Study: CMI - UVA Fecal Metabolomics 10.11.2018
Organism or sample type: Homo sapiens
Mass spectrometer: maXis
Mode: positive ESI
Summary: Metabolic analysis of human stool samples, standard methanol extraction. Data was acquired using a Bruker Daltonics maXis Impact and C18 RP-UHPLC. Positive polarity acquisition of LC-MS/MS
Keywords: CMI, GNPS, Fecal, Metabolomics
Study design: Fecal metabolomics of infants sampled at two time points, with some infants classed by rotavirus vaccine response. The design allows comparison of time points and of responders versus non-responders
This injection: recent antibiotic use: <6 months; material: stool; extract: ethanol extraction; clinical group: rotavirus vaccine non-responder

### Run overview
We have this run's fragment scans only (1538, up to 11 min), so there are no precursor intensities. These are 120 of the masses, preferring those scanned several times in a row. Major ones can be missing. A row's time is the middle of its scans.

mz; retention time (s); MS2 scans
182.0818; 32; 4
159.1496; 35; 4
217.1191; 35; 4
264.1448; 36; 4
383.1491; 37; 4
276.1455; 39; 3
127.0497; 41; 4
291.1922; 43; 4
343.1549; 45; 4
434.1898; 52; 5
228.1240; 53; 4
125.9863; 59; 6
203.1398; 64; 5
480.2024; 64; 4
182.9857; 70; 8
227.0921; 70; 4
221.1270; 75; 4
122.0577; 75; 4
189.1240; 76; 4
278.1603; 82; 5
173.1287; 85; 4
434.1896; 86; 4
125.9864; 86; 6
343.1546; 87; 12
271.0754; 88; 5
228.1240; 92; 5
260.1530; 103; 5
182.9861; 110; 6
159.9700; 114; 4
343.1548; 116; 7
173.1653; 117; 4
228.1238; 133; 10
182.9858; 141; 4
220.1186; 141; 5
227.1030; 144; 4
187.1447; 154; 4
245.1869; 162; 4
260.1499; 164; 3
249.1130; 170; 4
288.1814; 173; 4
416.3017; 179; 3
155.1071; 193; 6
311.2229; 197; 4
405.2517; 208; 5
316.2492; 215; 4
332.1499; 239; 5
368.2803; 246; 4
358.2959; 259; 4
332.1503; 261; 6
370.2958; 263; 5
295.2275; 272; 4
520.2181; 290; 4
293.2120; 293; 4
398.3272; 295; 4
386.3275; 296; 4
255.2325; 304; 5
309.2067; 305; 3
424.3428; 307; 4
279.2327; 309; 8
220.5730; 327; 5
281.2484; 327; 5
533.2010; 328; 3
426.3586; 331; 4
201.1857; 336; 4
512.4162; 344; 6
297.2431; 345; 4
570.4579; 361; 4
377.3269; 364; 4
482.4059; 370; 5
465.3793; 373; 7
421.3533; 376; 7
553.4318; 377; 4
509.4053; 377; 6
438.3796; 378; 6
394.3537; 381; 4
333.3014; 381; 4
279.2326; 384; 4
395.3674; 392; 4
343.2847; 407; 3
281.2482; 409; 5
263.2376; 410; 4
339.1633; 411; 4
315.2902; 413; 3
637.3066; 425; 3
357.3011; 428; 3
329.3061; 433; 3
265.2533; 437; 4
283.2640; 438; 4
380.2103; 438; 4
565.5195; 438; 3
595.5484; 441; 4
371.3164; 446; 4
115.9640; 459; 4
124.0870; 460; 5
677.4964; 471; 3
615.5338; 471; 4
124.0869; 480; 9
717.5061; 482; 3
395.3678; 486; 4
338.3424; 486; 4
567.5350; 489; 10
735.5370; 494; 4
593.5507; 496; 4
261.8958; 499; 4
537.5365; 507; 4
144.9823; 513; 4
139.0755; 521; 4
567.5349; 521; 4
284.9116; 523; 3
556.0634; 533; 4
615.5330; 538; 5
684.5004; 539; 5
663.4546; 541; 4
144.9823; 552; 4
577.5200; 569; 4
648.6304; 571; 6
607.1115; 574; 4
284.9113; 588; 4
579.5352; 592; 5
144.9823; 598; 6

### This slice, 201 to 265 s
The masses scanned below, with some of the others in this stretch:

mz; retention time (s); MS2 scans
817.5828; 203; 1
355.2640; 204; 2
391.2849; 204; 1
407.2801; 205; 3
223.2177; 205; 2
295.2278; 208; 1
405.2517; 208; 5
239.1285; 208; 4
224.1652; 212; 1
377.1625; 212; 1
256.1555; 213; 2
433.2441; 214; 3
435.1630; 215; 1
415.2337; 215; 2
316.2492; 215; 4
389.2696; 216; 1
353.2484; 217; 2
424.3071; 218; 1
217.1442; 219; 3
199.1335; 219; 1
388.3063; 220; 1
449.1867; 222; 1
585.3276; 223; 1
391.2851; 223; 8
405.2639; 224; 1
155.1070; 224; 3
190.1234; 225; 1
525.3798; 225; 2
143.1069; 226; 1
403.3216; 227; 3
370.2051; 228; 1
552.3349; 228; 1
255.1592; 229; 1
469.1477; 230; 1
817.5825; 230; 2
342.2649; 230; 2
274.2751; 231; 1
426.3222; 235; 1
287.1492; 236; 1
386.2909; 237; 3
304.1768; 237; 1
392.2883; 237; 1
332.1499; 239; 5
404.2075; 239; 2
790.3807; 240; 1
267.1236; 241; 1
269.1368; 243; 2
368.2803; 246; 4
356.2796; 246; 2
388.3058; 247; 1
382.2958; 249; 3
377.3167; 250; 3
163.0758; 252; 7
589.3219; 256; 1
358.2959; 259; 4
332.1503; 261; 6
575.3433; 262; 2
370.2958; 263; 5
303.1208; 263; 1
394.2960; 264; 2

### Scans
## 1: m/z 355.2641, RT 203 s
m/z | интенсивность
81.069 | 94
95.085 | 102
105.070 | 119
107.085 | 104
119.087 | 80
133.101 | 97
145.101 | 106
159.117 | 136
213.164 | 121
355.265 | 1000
Composition C24H35O2+; not identified further. Class: Steroids and steroid derivatives. May be an in-source fragment.
Peaks: m/z 81.069 C6H9+; m/z 95.085 C7H11+; m/z 105.070 C8H9+; m/z 107.085 C8H11+; m/z 133.101 C10H13+; m/z 145.101 C11H13+; m/z 159.117 C12H15+; m/z 213.164 C16H21+; m/z 355.265 C24H35O2+ (precursor)

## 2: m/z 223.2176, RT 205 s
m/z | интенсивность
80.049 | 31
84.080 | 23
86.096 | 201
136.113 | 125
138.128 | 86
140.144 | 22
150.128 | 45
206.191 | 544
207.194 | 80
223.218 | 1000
C14H27N2+; most likely C14H26N2 as [M+H]+. No structure assigned.
Peaks: m/z 80.049 C5H6N+; m/z 84.080 C5H10N+; m/z 86.096 C5H12N+; m/z 136.113 C9H14N+ (C5H13N lost); m/z 138.128 C9H16N+ (C5H11N lost); m/z 140.144 C9H18N+ (C5H9N lost); m/z 150.128 C10H16N+ (C4H11N lost); m/z 206.191 C14H24N+ (NH3 lost); m/z 223.218 C14H27N2+ (precursor)

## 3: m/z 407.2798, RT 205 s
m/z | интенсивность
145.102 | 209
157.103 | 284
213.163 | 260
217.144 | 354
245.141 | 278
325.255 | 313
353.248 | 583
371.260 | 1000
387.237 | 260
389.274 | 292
Composition C24H39O5+; not identified further. Class: Steroids and steroid derivatives.
Peaks: m/z 145.102 C11H13+; m/z 213.163 C16H21+; m/z 217.144 C11H21O4+; m/z 353.248 C24H33O2+ (3 H2O lost); m/z 371.260 C24H35O3+ (2 H2O lost)

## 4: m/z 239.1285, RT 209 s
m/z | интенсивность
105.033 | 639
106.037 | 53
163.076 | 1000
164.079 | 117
C13H19O4+; most likely C13H18O4 as [M+H]+. No structure assigned. Class: Benzene and substituted derivatives.
Peaks: m/z 105.033 C7H5O+; m/z 163.076 C10H11O2+ (C3H8O2 lost)

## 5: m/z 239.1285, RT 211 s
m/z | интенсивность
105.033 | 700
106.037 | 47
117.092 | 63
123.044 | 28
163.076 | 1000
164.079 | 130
C13H19O4+; most likely C13H18O4 as [M+H]+. No structure assigned. Class: Benzene and substituted derivatives.
Peaks: m/z 105.033 C7H5O+; m/z 117.092 C6H13O2+; m/z 163.076 C10H11O2+ (C3H8O2 lost)

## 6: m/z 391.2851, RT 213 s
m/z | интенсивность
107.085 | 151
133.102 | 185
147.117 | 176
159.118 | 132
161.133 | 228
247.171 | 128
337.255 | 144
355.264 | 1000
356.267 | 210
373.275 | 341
Composition C24H39O4+; not identified further. Class: Steroids and steroid derivatives.
Peaks: m/z 107.085 C8H11+; m/z 133.102 C10H13+; m/z 147.117 C11H15+; m/z 159.118 C12H15+; m/z 161.133 C12H17+; m/z 247.171 C16H23O2+; m/z 355.264 C24H35O2+ (2 H2O lost); m/z 373.275 C24H37O3+ (H2O lost)

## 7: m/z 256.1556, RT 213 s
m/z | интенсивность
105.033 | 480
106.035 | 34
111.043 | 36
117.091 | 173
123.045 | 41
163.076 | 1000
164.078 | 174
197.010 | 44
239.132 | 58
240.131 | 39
C13H22NO4+; most likely C13H18O4 as [M+NH4]+. No structure assigned. Class: Benzene and substituted derivatives.
Peaks: m/z 105.033 C7H5O+; m/z 117.091 C6H13O2+; m/z 123.045 C7H7O2+; m/z 163.076 C10H11O2+
Candidates for C13H18O4 [M+NH4]+, with the chance of each: 28% 1-(2-hydroxypropoxy)propan-2-yl benzoate, CC(O)COCC(C)OC(=O)c1ccccc1; 9% 1-(1-hydroxypropan-2-yloxy)propan-2-yl benzoate, CC(CO)OCC(C)OC(=O)c1ccccc1; 7% 2-(2-hydroxypropoxy)propyl benzoate, CC(O)COC(C)COC(=O)c1ccccc1; 3% 2-(1-hydroxypropan-2-yloxy)propyl benzoate, CC(CO)OC(C)COC(=O)c1ccccc1; 53% not listed

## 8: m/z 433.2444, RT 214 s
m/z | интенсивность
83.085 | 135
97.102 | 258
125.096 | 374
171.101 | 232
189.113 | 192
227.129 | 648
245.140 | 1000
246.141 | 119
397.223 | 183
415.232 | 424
Ion formula probably C21H37O9+.
Peaks: m/z 83.085 C6H11+; m/z 97.102 C7H13+; m/z 125.096 C8H13O+; m/z 171.101 C9H15O3+; m/z 189.113 C9H17O4+; m/z 227.129 C12H19O4+; m/z 245.140 C12H21O5+; m/z 397.223 C21H33O7+ (2 H2O lost); m/z 415.232 C21H35O8+ (H2O lost)

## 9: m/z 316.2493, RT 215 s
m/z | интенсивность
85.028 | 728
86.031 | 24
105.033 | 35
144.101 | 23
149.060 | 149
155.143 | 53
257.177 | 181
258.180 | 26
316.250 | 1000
acylcarnitine; CAR 10:0; C17H33NO4; [M+H]+.
Peaks: m/z 85.028 C4H5O2+; m/z 105.033 C7H5O+; m/z 149.060 C9H9O2+; m/z 155.143 C10H19O+; m/z 316.250 C17H34NO4+ (precursor)

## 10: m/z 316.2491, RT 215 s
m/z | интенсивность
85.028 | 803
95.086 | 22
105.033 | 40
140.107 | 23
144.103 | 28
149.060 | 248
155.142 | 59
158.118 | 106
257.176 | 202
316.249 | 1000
Level 3: CAR 10:0 | C17H33NO4 | [M+H]+.
Peaks: m/z 85.028 C4H5O2+; m/z 105.033 C7H5O+; m/z 149.060 C9H9O2+; m/z 158.118 C8H16NO2+; m/z 257.176 C14H25O4+ (C3H9N lost); m/z 316.249 C17H34NO4+ (precursor)

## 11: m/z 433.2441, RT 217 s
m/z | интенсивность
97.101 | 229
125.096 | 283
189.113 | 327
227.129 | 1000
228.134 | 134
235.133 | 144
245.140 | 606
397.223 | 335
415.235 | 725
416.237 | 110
Ion formula probably C21H37O9+.
Peaks: m/z 97.101 C7H13+; m/z 125.096 C8H13O+; m/z 189.113 C9H17O4+; m/z 227.129 C12H19O4+; m/z 235.133 C14H19O3+; m/z 245.140 C12H21O5+; m/z 397.223 C21H33O7+ (2 H2O lost); m/z 415.235 C21H35O8+ (H2O lost)

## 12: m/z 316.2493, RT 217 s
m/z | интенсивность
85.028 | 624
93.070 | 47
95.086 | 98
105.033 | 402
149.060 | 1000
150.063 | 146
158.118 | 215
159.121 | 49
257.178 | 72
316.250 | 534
Composition C17H34NO4+; not identified further. Class: Fatty Acyls.
Peaks: m/z 85.028 C4H5O2+; m/z 93.070 C7H9+; m/z 95.086 C7H11+; m/z 105.033 C7H5O+; m/z 149.060 C9H9O2+; m/z 158.118 C8H16NO2+; m/z 316.250 C17H34NO4+ (precursor)

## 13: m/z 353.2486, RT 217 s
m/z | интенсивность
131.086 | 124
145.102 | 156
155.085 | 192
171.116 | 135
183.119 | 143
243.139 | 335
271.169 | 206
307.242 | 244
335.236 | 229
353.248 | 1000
Composition C24H33O2+; not identified further. Class: Steroids and steroid derivatives. May be an in-source fragment.
Peaks: m/z 131.086 C10H11+; m/z 145.102 C11H13+; m/z 155.085 C12H11+; m/z 171.116 C13H15+; m/z 243.139 C16H19O2+; m/z 271.169 C18H23O2+ (C6H10 lost); m/z 307.242 C23H31+ (CH2O2 lost); m/z 335.236 C24H31O+ (H2O lost); m/z 353.248 C24H33O2+ (precursor)

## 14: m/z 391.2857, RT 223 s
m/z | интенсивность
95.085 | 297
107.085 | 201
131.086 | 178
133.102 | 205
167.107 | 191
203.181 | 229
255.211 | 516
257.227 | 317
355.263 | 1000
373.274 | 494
Composition C24H39O4+; not identified further. Class: Steroids and steroid derivatives.
Peaks: m/z 95.085 C7H11+; m/z 107.085 C8H11+; m/z 131.086 C10H11+; m/z 133.102 C10H13+; m/z 167.107 C10H15O2+; m/z 255.211 C19H27+; m/z 257.227 C19H29+; m/z 355.263 C24H35O2+ (2 H2O lost); m/z 373.274 C24H37O3+ (H2O lost)

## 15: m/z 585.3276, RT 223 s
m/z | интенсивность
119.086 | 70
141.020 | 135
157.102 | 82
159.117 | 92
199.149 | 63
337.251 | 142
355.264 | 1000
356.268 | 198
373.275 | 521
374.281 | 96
Composition C30H49O11+; not identified further. Class: Steroids and steroid derivatives.
Peaks: m/z 119.086 C9H11+; m/z 157.102 C12H13+; m/z 159.117 C12H15+; m/z 199.149 C15H19+; m/z 355.264 C24H35O2+; m/z 373.275 C24H37O3+
Candidates for C30H48O11 [M+H]+, with the chance of each: 8% hyocholate 6-O-(beta-glucuronate), CC(CCC(=O)O)C1CCC2C3C(O)C(OC4OC(C(=O)O)C(O)C(O)C4O)C4CC(O)CCC4(C)C3CCC12C; 6% CC(CCC(=O)O)C1CCC2C3C(OC4OC(C(=O)O)C(O)C(O)C4O)C(O)C4CC(O)CCC4(C)C3CCC12C; 86% not listed

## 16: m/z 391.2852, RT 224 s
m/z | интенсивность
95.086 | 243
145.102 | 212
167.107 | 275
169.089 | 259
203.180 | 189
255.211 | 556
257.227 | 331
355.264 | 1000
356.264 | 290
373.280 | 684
Composition C24H39O4+; not identified further. Class: Steroids and steroid derivatives.
Peaks: m/z 95.086 C7H11+; m/z 145.102 C11H13+; m/z 167.107 C10H15O2+; m/z 203.180 C15H23+; m/z 255.211 C19H27+; m/z 257.227 C19H29+; m/z 355.264 C24H35O2+ (2 H2O lost)

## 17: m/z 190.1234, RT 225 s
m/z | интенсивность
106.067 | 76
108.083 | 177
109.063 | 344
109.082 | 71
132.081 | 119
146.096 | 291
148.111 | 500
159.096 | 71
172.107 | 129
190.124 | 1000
Ion formula probably C12H16NO+.

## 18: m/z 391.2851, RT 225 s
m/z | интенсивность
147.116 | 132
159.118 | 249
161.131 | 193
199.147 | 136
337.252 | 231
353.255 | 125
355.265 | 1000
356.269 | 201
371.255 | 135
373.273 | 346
Composition C24H39O4+; not identified further. Class: Steroids and steroid derivatives.
Peaks: m/z 159.118 C12H15+; m/z 337.252 C24H33O+ (3 H2O lost); m/z 355.265 C24H35O2+ (2 H2O lost); m/z 373.273 C24H37O3+ (H2O lost)
Candidates for C24H38O4 [M+H]+, with the chance of each: 22% 7alpha-hydroxy-3-oxo-5beta-cholan-24-oate, CC(CCC(=O)O)C1CCC2C3C(O)CC4CC(=O)CCC4(C)C3CCC12C; 5% 3beta-Hydroxy-11-oxo-5beta-cholan-24-oic Acid, CC(CCC(=O)O)C1CCC2C3CCC4CC(O)CCC4(C)C3C(=O)CC12C; 5% 3a,7k-chenodeoxy-cholic-acid, CC(CCC(=O)O)C1CCC2C3C(=O)CC4CC(O)CCC4(C)C3CCC12C; 4% CC(CCC(=O)O)C1CCC2C3CC(=O)C4CC(O)CCC4(C)C3CCC12C; 64% not listed

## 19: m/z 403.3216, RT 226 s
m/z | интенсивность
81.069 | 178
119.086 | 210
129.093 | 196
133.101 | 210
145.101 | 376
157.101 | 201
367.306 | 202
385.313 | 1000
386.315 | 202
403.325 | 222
Composition C26H43O3+; not identified further.
Peaks: m/z 81.069 C6H9+; m/z 119.086 C9H11+; m/z 133.101 C10H13+; m/z 145.101 C11H13+; m/z 157.101 C12H13+; m/z 385.313 C26H41O2+ (H2O lost); m/z 403.325 C26H43O3+ (precursor)

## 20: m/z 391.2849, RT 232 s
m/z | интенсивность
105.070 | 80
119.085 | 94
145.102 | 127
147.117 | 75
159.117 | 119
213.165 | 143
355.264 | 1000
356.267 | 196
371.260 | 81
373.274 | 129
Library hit: cholic acid; C24H40O5; [M+H-H2O]+; CC(CCC(=O)O)C1CCC2C3C(O)CC4CC(O)CCC4(C)C3CC(O)C12C. (Lipids and lipid-like molecules > Steroids and steroid derivatives).
Peaks: m/z 105.070 C8H9+; m/z 119.085 C9H11+; m/z 145.102 C11H13+; m/z 147.117 C11H15+; m/z 159.117 C12H15+; m/z 213.165 C16H21+; m/z 355.264 C24H35O2+ (2 H2O lost); m/z 373.274 C24H37O3+ (H2O lost)

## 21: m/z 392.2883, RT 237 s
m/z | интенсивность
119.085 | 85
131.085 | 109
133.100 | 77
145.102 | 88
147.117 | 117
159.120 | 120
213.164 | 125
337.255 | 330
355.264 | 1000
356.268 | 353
Composition C24H39O4+; not identified further. The selected precursor is its M+1 isotope peak.

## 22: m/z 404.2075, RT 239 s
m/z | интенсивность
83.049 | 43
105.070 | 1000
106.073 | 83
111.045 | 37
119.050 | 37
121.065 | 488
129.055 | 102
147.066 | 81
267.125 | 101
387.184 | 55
C22H30NO6+; most likely C22H26O6 as [M+NH4]+. No structure assigned.
Peaks: m/z 83.049 C5H7O+; m/z 105.070 C8H9+; m/z 121.065 C8H9O+; m/z 129.055 C6H9O3+; m/z 147.066 C6H11O4+; m/z 267.125 C17H17NO2+•
Candidates for C22H26O6 [M+NH4]+, with the chance of each: 47% Cc1ccc(C2OC3COC(c4ccc(C)cc4)OC3C(C(O)CO)O2)cc1; 9% Cc1ccc(C2OCC(C(O)C(O)C3COC(c4ccc(C)cc4)O3)O2)cc1; 4% Cc1ccccc1C1OC2COC(c3ccccc3C)OC2C(C(O)CO)O1; 3% Cc1ccc(C2OCC(C3OC(c4ccc(C)cc4)OC3C(O)CO)O2)cc1; 37% not listed

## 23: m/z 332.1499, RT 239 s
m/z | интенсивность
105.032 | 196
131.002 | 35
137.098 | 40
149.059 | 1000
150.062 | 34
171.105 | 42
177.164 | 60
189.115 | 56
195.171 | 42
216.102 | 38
Composition C18H22NO5+; not identified further.
Peaks: m/z 149.059 C9H9O2+

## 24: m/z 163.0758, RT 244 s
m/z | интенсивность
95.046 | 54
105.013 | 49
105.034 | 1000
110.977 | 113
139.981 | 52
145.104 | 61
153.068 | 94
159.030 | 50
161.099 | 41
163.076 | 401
Composition C10H11O2+; not identified further. May be an in-source fragment.
Peaks: m/z 105.034 C7H5O+ (C3H6O lost); m/z 163.076 C10H11O2+ (precursor)

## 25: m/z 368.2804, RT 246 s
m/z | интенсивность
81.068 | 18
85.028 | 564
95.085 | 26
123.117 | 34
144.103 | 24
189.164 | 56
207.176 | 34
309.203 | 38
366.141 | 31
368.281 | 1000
Composition C21H38NO4+; not identified further. Class: Fatty Acyls.
Peaks: m/z 85.028 C4H5O2+; m/z 95.085 C7H11+; m/z 123.117 C9H15+; m/z 144.103 C7H14NO2+; m/z 189.164 C14H21+; m/z 368.281 C21H38NO4+ (precursor)

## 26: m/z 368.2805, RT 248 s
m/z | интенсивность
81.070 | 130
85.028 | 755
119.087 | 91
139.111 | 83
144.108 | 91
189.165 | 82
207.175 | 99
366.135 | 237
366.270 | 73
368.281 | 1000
Composition C21H38NO4+; not identified further. Class: Fatty Acyls.
Peaks: m/z 81.070 C6H9+; m/z 85.028 C4H5O2+; m/z 119.087 C9H11+; m/z 139.111 C9H15O+; m/z 207.175 C14H23O+; m/z 368.281 C21H38NO4+ (precursor)

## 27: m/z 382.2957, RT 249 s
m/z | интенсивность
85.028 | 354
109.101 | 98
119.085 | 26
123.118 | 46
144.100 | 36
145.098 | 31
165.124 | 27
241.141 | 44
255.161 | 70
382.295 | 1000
Composition C22H40NO4+; not identified further. Class: Fatty Acyls.
Peaks: m/z 85.028 C4H5O2+; m/z 109.101 C8H13+; m/z 119.085 C9H11+; m/z 123.118 C9H15+; m/z 382.295 C22H40NO4+ (precursor)

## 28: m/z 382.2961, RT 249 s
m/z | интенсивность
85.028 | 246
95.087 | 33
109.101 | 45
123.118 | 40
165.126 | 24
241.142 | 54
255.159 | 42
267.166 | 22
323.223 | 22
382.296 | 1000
Composition C22H40NO4+; not identified further.
Peaks: m/z 85.028 C4H5O2+; m/z 109.101 C8H13+; m/z 123.118 C9H15+; m/z 255.159 C14H23O4+; m/z 323.223 C19H31O4+ (C3H9N lost); m/z 382.296 C22H40NO4+ (precursor)

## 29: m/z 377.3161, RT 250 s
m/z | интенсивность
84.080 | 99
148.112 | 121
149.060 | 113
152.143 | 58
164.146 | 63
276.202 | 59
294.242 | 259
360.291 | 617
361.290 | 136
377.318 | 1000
Ion formula probably C23H41N2O2+.
Peaks: m/z 148.112 C10H14N+; m/z 149.060 C9H9O2+; m/z 294.242 C18H32NO2+ (C5H9N lost); m/z 360.291 C23H38NO2+ (NH3 lost); m/z 377.318 C23H41N2O2+ (precursor)

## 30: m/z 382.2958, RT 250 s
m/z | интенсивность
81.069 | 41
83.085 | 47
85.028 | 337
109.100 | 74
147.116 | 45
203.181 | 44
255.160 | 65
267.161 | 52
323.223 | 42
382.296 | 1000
Composition C22H40NO4+; not identified further.
Peaks: m/z 81.069 C6H9+; m/z 83.085 C6H11+; m/z 85.028 C4H5O2+; m/z 109.100 C8H13+; m/z 147.116 C11H15+; m/z 203.181 C15H23+; m/z 255.160 C14H23O4+; m/z 323.223 C19H31O4+ (C3H9N lost); m/z 382.296 C22H40NO4+ (precursor)

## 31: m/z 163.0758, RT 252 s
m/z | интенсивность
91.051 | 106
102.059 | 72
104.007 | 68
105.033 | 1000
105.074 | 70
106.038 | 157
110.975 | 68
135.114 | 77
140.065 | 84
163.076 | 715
C10H11O2+; most likely C10H10O2 as [M+H]+. No structure assigned.
Peaks: m/z 105.033 C7H5O+ (C3H6O lost); m/z 163.076 C10H11O2+ (precursor)
Candidates for C10H10O2 [M+H]+, with the chance of each: 19% Benzoylacetone, CC(=O)CC(=O)c1ccccc1; 11% Allyl benzoate, C=CCOC(=O)c1ccccc1; 11% 1-ethyl-3-phenyl-2,4-dioxabicyclo[1.1.0]butane, CCC12OC1(c1ccccc1)O2; 59% not listed

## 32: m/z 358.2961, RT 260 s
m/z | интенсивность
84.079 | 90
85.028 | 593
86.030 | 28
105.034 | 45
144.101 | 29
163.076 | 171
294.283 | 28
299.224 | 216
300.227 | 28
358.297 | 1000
acylcarnitine; CAR 13:0; C20H39NO4; [M+H]+. The spectrum gives chain length, not branching or attachment site.
Peaks: m/z 85.028 C4H5O2+; m/z 105.034 C7H5O+; m/z 144.101 C7H14NO2+; m/z 163.076 C10H11O2+; m/z 358.297 C20H40NO4+ (precursor)

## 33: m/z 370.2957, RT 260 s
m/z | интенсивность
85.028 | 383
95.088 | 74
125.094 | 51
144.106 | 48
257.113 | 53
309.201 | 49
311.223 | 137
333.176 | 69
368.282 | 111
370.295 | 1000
Composition C21H40NO4+; not identified further.
Peaks: m/z 85.028 C4H5O2+; m/z 311.223 C18H31O4+ (C3H9N lost); m/z 370.295 C21H40NO4+ (precursor)

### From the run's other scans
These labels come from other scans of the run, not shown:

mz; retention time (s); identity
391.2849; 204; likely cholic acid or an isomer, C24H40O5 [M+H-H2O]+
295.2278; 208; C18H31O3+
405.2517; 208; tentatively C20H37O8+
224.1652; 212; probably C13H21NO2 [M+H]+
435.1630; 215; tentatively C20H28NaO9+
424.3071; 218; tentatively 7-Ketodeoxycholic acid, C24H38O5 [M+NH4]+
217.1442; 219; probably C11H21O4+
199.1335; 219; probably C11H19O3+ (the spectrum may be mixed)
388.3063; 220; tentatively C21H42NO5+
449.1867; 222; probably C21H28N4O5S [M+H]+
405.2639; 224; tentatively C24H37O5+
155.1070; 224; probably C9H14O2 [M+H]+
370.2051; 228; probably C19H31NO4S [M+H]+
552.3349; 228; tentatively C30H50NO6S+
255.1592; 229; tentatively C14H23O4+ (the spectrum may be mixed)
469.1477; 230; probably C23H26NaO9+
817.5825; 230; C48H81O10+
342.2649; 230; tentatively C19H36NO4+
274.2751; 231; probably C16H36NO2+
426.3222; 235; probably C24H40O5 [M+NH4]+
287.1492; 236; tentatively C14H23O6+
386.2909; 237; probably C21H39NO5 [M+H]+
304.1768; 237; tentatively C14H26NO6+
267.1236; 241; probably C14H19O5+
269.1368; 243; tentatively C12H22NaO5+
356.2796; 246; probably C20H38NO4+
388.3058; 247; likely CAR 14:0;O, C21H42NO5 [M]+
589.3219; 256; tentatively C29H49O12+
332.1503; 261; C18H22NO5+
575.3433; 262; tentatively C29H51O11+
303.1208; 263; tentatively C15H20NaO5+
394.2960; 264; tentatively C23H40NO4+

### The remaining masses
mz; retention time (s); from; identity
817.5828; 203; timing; probably [2M+H]+ of the molecule that gives 391.2849 (likely cholic acid or an isomer)
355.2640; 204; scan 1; C24H35O2+
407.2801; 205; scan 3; C24H39O5+
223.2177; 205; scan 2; probably C14H26N2 [M+H]+
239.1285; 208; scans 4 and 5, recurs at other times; probably C13H18O4 [M+H]+ (perhaps background, or a peak's tail)
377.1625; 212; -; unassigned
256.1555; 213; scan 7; probably C13H18O4 [M+NH4]+
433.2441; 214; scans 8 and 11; tentatively C21H37O9+
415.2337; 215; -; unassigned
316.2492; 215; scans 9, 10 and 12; CAR 10:0, C17H33NO4 [M+H]+
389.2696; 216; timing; probably [M+H-H2O]+ of the molecule that gives 424.3071 (tentatively 7-Ketodeoxycholic acid)
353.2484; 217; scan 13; C24H33O2+
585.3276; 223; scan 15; C30H49O11+
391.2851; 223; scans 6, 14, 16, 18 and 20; putatively cholic acid, C24H40O5 [M+H-H2O]+
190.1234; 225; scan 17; tentatively C12H16NO+
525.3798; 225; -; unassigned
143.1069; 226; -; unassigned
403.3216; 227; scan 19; C26H43O3+
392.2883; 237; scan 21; perhaps an isotope peak of C24H39O4+
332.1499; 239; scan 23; C18H22NO5+
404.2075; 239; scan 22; probably C22H26O6 [M+NH4]+
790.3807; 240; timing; probably [2M+NH4]+ of the molecule that gives 404.2075 (C22H26O6)
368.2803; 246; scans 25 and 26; C21H38NO4+
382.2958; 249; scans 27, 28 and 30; C22H40NO4+
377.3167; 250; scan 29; tentatively C23H41N2O2+
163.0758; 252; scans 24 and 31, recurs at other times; probably C10H10O2 [M+H]+ (perhaps background, or a peak's tail)
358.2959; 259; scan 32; CAR 13:0, C20H39NO4 [M+H]+
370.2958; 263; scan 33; C21H40NO4+

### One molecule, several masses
- At 204 s, 2 masses probably come from one molecule, likely cholic acid or an isomer (C24H40O5): 391.2849 [M+H-H2O]+ and 817.5828 [2M+H]+.
- At 218 s, 2 masses probably come from one molecule, tentatively 7-Ketodeoxycholic acid (C24H38O5): 424.3071 [M+NH4]+ and 389.2696 [M+H-H2O]+.
- At 239 s, 2 masses probably come from one molecule, C22H26O6: 404.2075 [M+NH4]+ and 790.3807 [2M+NH4]+.